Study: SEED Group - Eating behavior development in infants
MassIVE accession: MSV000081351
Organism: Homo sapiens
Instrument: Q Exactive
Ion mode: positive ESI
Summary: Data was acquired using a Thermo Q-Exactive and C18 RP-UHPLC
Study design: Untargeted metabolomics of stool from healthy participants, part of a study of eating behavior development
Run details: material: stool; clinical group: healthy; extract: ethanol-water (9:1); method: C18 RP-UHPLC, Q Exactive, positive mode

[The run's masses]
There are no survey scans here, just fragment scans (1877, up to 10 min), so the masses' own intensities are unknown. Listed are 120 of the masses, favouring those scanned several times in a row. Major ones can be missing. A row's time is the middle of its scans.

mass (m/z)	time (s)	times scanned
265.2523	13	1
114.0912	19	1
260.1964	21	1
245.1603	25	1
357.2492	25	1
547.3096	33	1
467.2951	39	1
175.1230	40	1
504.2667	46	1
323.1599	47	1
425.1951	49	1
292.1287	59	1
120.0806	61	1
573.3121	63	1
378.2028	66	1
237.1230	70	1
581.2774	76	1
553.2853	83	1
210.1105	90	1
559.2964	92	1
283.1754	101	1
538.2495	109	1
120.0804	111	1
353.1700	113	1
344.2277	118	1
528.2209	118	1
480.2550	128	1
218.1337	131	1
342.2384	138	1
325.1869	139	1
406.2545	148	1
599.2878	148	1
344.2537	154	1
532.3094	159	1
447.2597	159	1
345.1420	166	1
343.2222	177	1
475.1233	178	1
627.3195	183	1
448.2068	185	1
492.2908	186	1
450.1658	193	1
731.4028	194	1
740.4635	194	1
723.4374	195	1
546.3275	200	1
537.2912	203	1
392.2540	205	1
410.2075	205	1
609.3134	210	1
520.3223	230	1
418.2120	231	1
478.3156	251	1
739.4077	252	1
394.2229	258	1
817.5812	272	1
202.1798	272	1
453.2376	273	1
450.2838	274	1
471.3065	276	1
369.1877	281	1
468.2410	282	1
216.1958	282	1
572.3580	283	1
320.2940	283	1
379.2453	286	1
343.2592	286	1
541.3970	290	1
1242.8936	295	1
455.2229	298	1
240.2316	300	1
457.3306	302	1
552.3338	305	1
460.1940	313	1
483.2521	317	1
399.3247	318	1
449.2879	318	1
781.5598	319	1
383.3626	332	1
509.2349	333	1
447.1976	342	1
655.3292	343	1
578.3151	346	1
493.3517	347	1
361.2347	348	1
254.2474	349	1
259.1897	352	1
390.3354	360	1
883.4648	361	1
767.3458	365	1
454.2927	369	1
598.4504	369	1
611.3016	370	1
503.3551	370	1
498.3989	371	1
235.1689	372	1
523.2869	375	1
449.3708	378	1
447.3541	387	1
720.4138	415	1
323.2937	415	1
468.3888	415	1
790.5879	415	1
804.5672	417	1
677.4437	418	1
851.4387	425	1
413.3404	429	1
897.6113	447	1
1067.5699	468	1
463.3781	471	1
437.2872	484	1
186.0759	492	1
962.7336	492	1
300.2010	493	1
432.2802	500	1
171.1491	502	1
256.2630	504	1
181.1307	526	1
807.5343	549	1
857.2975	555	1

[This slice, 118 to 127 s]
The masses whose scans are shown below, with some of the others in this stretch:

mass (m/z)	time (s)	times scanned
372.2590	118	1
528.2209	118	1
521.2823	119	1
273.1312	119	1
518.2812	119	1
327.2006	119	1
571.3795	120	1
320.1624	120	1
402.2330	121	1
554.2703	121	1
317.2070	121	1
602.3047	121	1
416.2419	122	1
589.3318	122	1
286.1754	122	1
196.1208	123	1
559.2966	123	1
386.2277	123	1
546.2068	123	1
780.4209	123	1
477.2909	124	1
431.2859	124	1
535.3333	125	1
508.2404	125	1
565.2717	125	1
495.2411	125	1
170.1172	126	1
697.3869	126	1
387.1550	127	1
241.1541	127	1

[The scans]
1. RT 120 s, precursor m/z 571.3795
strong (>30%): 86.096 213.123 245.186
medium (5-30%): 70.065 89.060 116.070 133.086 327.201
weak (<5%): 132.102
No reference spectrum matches. No formula scored well. Low-mass fragments fit 133.086 C6H13O3+, 116.070 C5H10NO2+, 89.060 C4H9O2+, 86.096 C5H12N+, 70.065 C4H8N+. Often a marker: 89.060 (polyethylene glycol unit), 86.096 (leucine or isoleucine immonium); isomers are possible.

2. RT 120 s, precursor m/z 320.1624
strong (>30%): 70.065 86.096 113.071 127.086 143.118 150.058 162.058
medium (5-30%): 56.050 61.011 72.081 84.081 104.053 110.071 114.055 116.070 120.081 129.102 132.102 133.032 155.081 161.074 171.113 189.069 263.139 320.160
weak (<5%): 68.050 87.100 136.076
Tentative composition C16H22N3O4+.
Fragment ions:
- 56.050: C3H6N+
- 68.050: C4H6N+
- 70.065: C4H8N+
- 72.081: C4H10N+
- 84.081: C5H10N+
- 86.096: C5H12N+
- 110.071: C5H8N3+
- 113.071: C5H9N2O+
- 114.055: C5H8NO2+
- 116.070: C5H10NO2+
- 120.081: C8H10N+
- 127.086: C6H11N2O+ loss of C10H11NO3
- 129.102: C6H13N2O+ loss of C10H9NO3
- 132.102: C6H14NO2+ loss of C10H8N2O2
- 136.076: C8H10NO+ loss of C8H12N2O3
- 143.118: C7H15N2O+ loss of C9H7NO3
- 155.081: C7H11N2O2+ loss of C9H11NO2
- 171.113: C8H15N2O2+ loss of C8H7NO2
- 189.069: C15H9+
- 263.139: C14H19N2O3+ loss of C2H3NO
- 320.160: C16H22N3O4+ (precursor)
Possible structures for C16H21N3O4 [M+H]+ (probability):
- Pro-Gly-Phe, O=C(CNC(=O)C1CCCN1)NC(Cc1ccccc1)C(=O)O: 13%
- Phe-Pro-Gly, NC(Cc1ccccc1)C(=O)N1CCCC1C(=O)NCC(=O)O: 8%
- Gly-Pro-Phe, NCC(=O)N1CCCC1C(=O)NC(Cc1ccccc1)C(=O)O: 6%
- something else: 73%

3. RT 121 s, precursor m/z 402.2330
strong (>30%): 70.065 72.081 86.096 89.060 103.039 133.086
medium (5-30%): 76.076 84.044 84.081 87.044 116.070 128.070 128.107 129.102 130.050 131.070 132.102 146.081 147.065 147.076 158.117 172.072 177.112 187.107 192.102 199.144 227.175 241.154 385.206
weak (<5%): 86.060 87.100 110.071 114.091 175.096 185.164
Tentative composition C16H36NO10+. A better scan would help confirm this.
Fragment ions:
- 87.044: C4H7O2+
- 89.060: C4H9O2+
- 103.039: C4H7O3+
- 131.070: C6H11O3+
- 133.086: C6H13O3+
- 147.065: C6H11O4+
- 158.117: C8H16NO2+
- 175.096: C8H15O4+
- 177.112: C8H17O4+
- 192.102: C11H14NO2+
- 385.206: C16H33O10+ loss of NH3

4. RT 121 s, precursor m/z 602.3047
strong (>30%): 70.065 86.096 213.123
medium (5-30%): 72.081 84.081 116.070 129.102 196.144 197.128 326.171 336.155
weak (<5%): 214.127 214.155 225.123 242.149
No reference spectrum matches. No formula scored well. Low-mass fragments fit 116.070 C5H10NO2+, 86.096 C5H12N+, 84.081 C5H10N+, 72.081 C4H10N+, 70.065 C4H8N+. Often a marker: 86.096 (leucine or isoleucine immonium), 70.065 (proline immonium); isomers are possible.

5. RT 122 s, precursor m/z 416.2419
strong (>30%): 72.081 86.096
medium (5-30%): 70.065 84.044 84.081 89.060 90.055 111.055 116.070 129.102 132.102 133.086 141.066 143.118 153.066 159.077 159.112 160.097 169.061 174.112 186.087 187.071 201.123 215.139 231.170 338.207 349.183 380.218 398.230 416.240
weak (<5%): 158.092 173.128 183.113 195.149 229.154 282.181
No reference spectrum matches. No formula scored well. Low-mass fragments fit 174.112 C8H16NO3+, 169.061 C7H9N2O3+, 160.097 C7H14NO3+, 153.066 C7H9N2O2+, 143.118 C7H15N2O+, 141.066 C6H9N2O2+, 133.086 C6H13O3+, 132.102 C6H14NO2+, 129.102 C6H13N2O+, 116.070 C5H10NO2+, 111.055 C5H7N2O+, 90.055 C3H8NO2+, 89.060 C4H9O2+, 86.096 C5H12N+, 84.081 C5H10N+, 84.044 C4H6NO+, 72.081 C4H10N+, 70.065 C4H8N+. Often a marker: 89.060 (polyethylene glycol unit), 86.096 (leucine or isoleucine immonium), 84.081 (lysine or pipecolate immonium); isomers are possible.

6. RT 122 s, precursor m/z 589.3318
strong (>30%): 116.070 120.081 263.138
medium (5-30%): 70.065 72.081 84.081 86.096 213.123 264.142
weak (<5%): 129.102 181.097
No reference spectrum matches. No formula scored well. Low-mass fragments fit 120.081 C8H10N+, 116.070 C5H10NO2+, 86.096 C5H12N+, 84.081 C5H10N+, 72.081 C4H10N+, 70.065 C4H8N+. Often a marker: 120.081 (phenylalanine immonium), 86.096 (leucine or isoleucine immonium), 70.065 (proline immonium); isomers are possible.

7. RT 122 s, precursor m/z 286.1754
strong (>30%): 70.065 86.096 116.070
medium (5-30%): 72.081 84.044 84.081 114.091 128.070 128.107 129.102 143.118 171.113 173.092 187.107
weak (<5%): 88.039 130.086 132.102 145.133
Likely formula C13H23N3O4 ([M+H]+, ion C13H24N3O4+). Likely class: Carboxylic acids and derivatives.
Fragment ions:
- 70.065: C4H8N+
- 72.081: C4H10N+
- 84.044: C4H6NO+
- 84.081: C5H10N+
- 86.096: C5H12N+
- 88.039: C3H6NO2+ loss of C10H18N2O2
- 114.091: C6H12NO+ loss of C7H12N2O3
- 116.070: C5H10NO2+ loss of C8H14N2O2
- 128.070: C6H10NO2+ loss of C7H14N2O2
- 128.107: C7H14NO+ loss of C6H10N2O3
- 129.102: C6H13N2O+ loss of C7H11NO3
- 130.086: C6H12NO2+ loss of C7H12N2O2
- 132.102: C6H14NO2+ loss of C7H10N2O2
- 143.118: C7H15N2O+ loss of C6H9NO3
- 145.133: C7H17N2O+ loss of C6H7NO3
- 171.113: C8H15N2O2+ loss of C5H9NO2
- 173.092: C7H13N2O3+ loss of C6H11NO
- 187.107: C8H15N2O3+ loss of C5H9NO
Possible structures for C13H23N3O4 [M+H]+ (probability):
- Gly-Ile-Pro, CCC(C)C(NC(=O)CN)C(=O)N1CCCC1C(=O)O: 33%
- CC(C)CC(N)C(=O)NCC(=O)N1CCCC1C(=O)O: 4%
- Gly-Leu-Pro, CC(C)CC(NC(=O)CN)C(=O)N1CCCC1C(=O)O: 4%
- something else: 59%

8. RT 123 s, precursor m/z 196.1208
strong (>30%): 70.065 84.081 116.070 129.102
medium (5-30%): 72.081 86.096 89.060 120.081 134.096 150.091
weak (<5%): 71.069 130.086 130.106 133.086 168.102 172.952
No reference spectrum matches. No formula scored well. Low-mass fragments fit 134.096 C9H12N+, 120.081 C8H10N+, 86.096 C5H12N+, 72.081 C4H10N+. Often a marker: 120.081 (phenylalanine immonium), 86.096 (leucine or isoleucine immonium); isomers are possible.

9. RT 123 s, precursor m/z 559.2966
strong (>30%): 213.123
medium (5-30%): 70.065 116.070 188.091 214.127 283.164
Tentative composition C25H43N4O10+. This ion alone may not settle the call.
Fragment ions:
- 70.065: C4H8N+
- 116.070: C5H10NO2+
- 188.091: C8H14NO4+
- 213.123: C10H17N2O3+
- 283.164: C14H23N2O4+

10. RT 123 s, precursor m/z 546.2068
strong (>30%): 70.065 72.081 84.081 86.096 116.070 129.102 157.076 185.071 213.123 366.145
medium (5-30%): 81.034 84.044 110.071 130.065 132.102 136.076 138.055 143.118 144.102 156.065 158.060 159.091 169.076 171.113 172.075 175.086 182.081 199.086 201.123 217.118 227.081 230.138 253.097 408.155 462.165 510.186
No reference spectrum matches. Formula candidates: C26H32N3O10+ 0.11. Neutral losses: 2 H2O to 510.186, C6H12O6 to 366.145. Low-mass fragments fit 171.113 C8H15N2O2+, 159.091 C10H11N2+, 157.076 C10H9N2+, 156.065 C7H10NO3+, 144.102 C7H14NO2+, 143.118 C7H15N2O+, 138.055 C7H8NO2+, 136.076 C8H10NO+, 132.102 C6H14NO2+, 130.065 C9H8N+, 129.102 C6H13N2O+, 116.070 C5H10NO2+, 110.071 C5H8N3+, 86.096 C5H12N+, 84.081 C5H10N+, 84.044 C4H6NO+, 81.034 C5H5O+, 72.081 C4H10N+, 70.065 C4H8N+. Often a marker: 159.091 (tryptophan immonium), 136.076 (tyrosine immonium), 130.065 (indole methylene); isomers are possible.

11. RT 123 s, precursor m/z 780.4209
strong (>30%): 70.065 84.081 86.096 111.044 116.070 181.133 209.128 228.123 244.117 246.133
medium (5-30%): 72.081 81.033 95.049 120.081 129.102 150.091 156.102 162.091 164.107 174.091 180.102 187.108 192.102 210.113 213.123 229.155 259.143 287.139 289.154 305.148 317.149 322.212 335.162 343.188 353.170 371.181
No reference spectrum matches. No formula scored well. Low-mass fragments fit 164.107 C10H14NO+, 156.102 C8H14NO2+, 129.102 C6H13N2O+, 120.081 C8H10N+, 116.070 C5H10NO2+, 111.044 C6H7O2+, 95.049 C6H7O+, 86.096 C5H12N+, 84.081 C5H10N+, 81.033 C5H5O+, 72.081 C4H10N+, 70.065 C4H8N+. Often a marker: 86.096 (leucine or isoleucine immonium), 84.081 (lysine or pipecolate immonium), 70.065 (proline immonium); isomers are possible.

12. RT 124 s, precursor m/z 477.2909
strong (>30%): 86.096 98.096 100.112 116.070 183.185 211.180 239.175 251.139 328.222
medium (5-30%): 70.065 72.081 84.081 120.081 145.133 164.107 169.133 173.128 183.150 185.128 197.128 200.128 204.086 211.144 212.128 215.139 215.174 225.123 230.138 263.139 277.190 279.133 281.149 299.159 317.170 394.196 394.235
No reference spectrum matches. No formula scored well. Low-mass fragments fit 164.107 C10H14NO+, 145.133 C7H17N2O+, 120.081 C8H10N+, 116.070 C5H10NO2+, 100.112 C6H14N+, 98.096 C6H12N+, 86.096 C5H12N+, 84.081 C5H10N+, 72.081 C4H10N+, 70.065 C4H8N+. Often a marker: 86.096 (leucine or isoleucine immonium), 84.081 (lysine or pipecolate immonium), 70.065 (proline immonium); isomers are possible.

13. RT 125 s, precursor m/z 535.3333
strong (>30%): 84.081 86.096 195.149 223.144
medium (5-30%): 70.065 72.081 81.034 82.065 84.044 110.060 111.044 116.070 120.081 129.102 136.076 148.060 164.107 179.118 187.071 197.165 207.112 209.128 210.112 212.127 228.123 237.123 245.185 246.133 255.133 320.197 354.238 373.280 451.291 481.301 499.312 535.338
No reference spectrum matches. Formula candidates: C24H47N4O9+ 0.15. Neutral losses: 3 H2O to 481.301. Low-mass fragments fit 164.107 C10H14NO+, 136.076 C8H10NO+, 129.102 C6H13N2O+, 120.081 C8H10N+, 116.070 C5H10NO2+, 86.096 C5H12N+, 84.081 C5H10N+, 84.044 C4H6NO+, 82.065 C5H8N+, 81.034 C5H5O+, 72.081 C4H10N+, 70.065 C4H8N+. Often a marker: 86.096 (leucine or isoleucine immonium), 84.081 (lysine or pipecolate immonium), 70.065 (proline immonium); isomers are possible.

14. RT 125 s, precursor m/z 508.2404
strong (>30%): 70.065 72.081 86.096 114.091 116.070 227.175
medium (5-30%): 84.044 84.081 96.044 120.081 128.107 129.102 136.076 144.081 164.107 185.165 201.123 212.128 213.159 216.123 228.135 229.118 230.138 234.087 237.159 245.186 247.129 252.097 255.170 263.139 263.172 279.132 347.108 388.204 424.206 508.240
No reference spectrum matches. No formula scored well. Low-mass fragments fit 164.107 C10H14NO+, 144.081 C10H10N+, 136.076 C8H10NO+, 128.107 C7H14NO+, 120.081 C8H10N+, 116.070 C5H10NO2+, 114.091 C6H12NO+, 96.044 C5H6NO+, 86.096 C5H12N+, 84.081 C5H10N+, 84.044 C4H6NO+, 72.081 C4H10N+, 70.065 C4H8N+. Often a marker: 120.081 (phenylalanine immonium), 86.096 (leucine or isoleucine immonium), 84.081 (lysine or pipecolate immonium); isomers are possible.

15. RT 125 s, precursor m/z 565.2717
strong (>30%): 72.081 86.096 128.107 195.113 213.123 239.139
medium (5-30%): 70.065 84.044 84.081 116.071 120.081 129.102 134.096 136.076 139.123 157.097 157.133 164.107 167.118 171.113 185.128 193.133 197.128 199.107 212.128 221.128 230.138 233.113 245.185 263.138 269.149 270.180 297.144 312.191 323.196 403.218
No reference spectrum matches. Formula candidates: C23H41N4O12+ 0.14. Low-mass fragments fit 171.113 C8H15N2O2+, 164.107 C10H14NO+, 157.133 C8H17N2O+, 157.097 C7H13N2O2+, 139.123 C8H15N2+, 136.076 C8H10NO+, 134.096 C9H12N+, 129.102 C6H13N2O+, 128.107 C7H14NO+, 120.081 C8H10N+, 116.071 C5H10NO2+, 86.096 C5H12N+, 84.081 C5H10N+, 84.044 C4H6NO+, 72.081 C4H10N+, 70.065 C4H8N+. Often a marker: 120.081 (phenylalanine immonium), 86.096 (leucine or isoleucine immonium), 84.081 (lysine or pipecolate immonium); isomers are possible.

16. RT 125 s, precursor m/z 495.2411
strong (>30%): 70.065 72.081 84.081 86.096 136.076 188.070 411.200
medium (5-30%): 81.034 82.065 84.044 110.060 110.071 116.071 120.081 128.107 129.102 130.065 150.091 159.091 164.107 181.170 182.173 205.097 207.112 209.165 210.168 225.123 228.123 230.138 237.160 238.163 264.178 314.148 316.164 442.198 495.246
Tentative composition C23H35N4O8+. A better scan would help confirm this.
Fragment ions:
- 70.065: C4H8N+
- 72.081: C4H10N+
- 81.034: C5H5O+
- 82.065: C5H8N+
- 84.044: C4H6NO+
- 84.081: C5H10N+
- 86.096: C5H12N+
- 110.060: C6H8NO+
- 110.071: C5H8N3+
- 116.071: C5H10NO2+
- 120.081: C8H10N+
- 128.107: C7H14NO+
- 129.102: C6H13N2O+
- 130.065: C9H8N+
- 136.076: C8H10NO+
- 150.091: C9H12NO+
- 159.091: C10H11N2+
- 164.107: C10H14NO+
- 181.170: C11H21N2+
- 188.070: C11H10NO2+
- 205.097: C11H13N2O2+
- 207.112: C11H15N2O2+
- 209.165: C12H21N2O+
- 225.123: C11H17N2O3+
- 228.123: C11H18NO4+
- 230.138: C11H20NO4+
- 237.160: C13H21N2O2+
- 314.148: C17H20N3O3+ loss of C6H15NO5
- 316.164: C17H22N3O3+ loss of C6H13NO5
- 411.200: C21H31O8+ loss of C2H4N4
- 442.198: C23H28N3O6+ loss of 2 H2O + NH3
- 495.246: C23H35N4O8+ (precursor)

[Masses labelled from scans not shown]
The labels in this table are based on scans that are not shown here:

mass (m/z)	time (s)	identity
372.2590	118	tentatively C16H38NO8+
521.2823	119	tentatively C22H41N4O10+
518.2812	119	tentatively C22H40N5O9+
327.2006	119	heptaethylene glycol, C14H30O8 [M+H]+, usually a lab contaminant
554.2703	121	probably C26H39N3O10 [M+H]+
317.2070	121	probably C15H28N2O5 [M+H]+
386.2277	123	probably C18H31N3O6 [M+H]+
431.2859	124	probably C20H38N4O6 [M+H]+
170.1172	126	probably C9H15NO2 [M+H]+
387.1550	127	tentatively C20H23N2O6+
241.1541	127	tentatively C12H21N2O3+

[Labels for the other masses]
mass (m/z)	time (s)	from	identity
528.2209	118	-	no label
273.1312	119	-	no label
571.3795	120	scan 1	no label
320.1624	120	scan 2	tentatively C16H22N3O4+
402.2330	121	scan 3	tentatively C16H36NO10+
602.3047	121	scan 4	no label
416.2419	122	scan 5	no label
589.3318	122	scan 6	no label
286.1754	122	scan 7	probably C13H23N3O4 [M+H]+
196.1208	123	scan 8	no label
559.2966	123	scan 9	tentatively C25H43N4O10+
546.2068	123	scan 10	no label
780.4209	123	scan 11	no label
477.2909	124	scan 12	no label
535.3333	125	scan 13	no label
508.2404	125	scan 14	no label
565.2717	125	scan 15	no label
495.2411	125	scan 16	tentatively C23H35N4O8+
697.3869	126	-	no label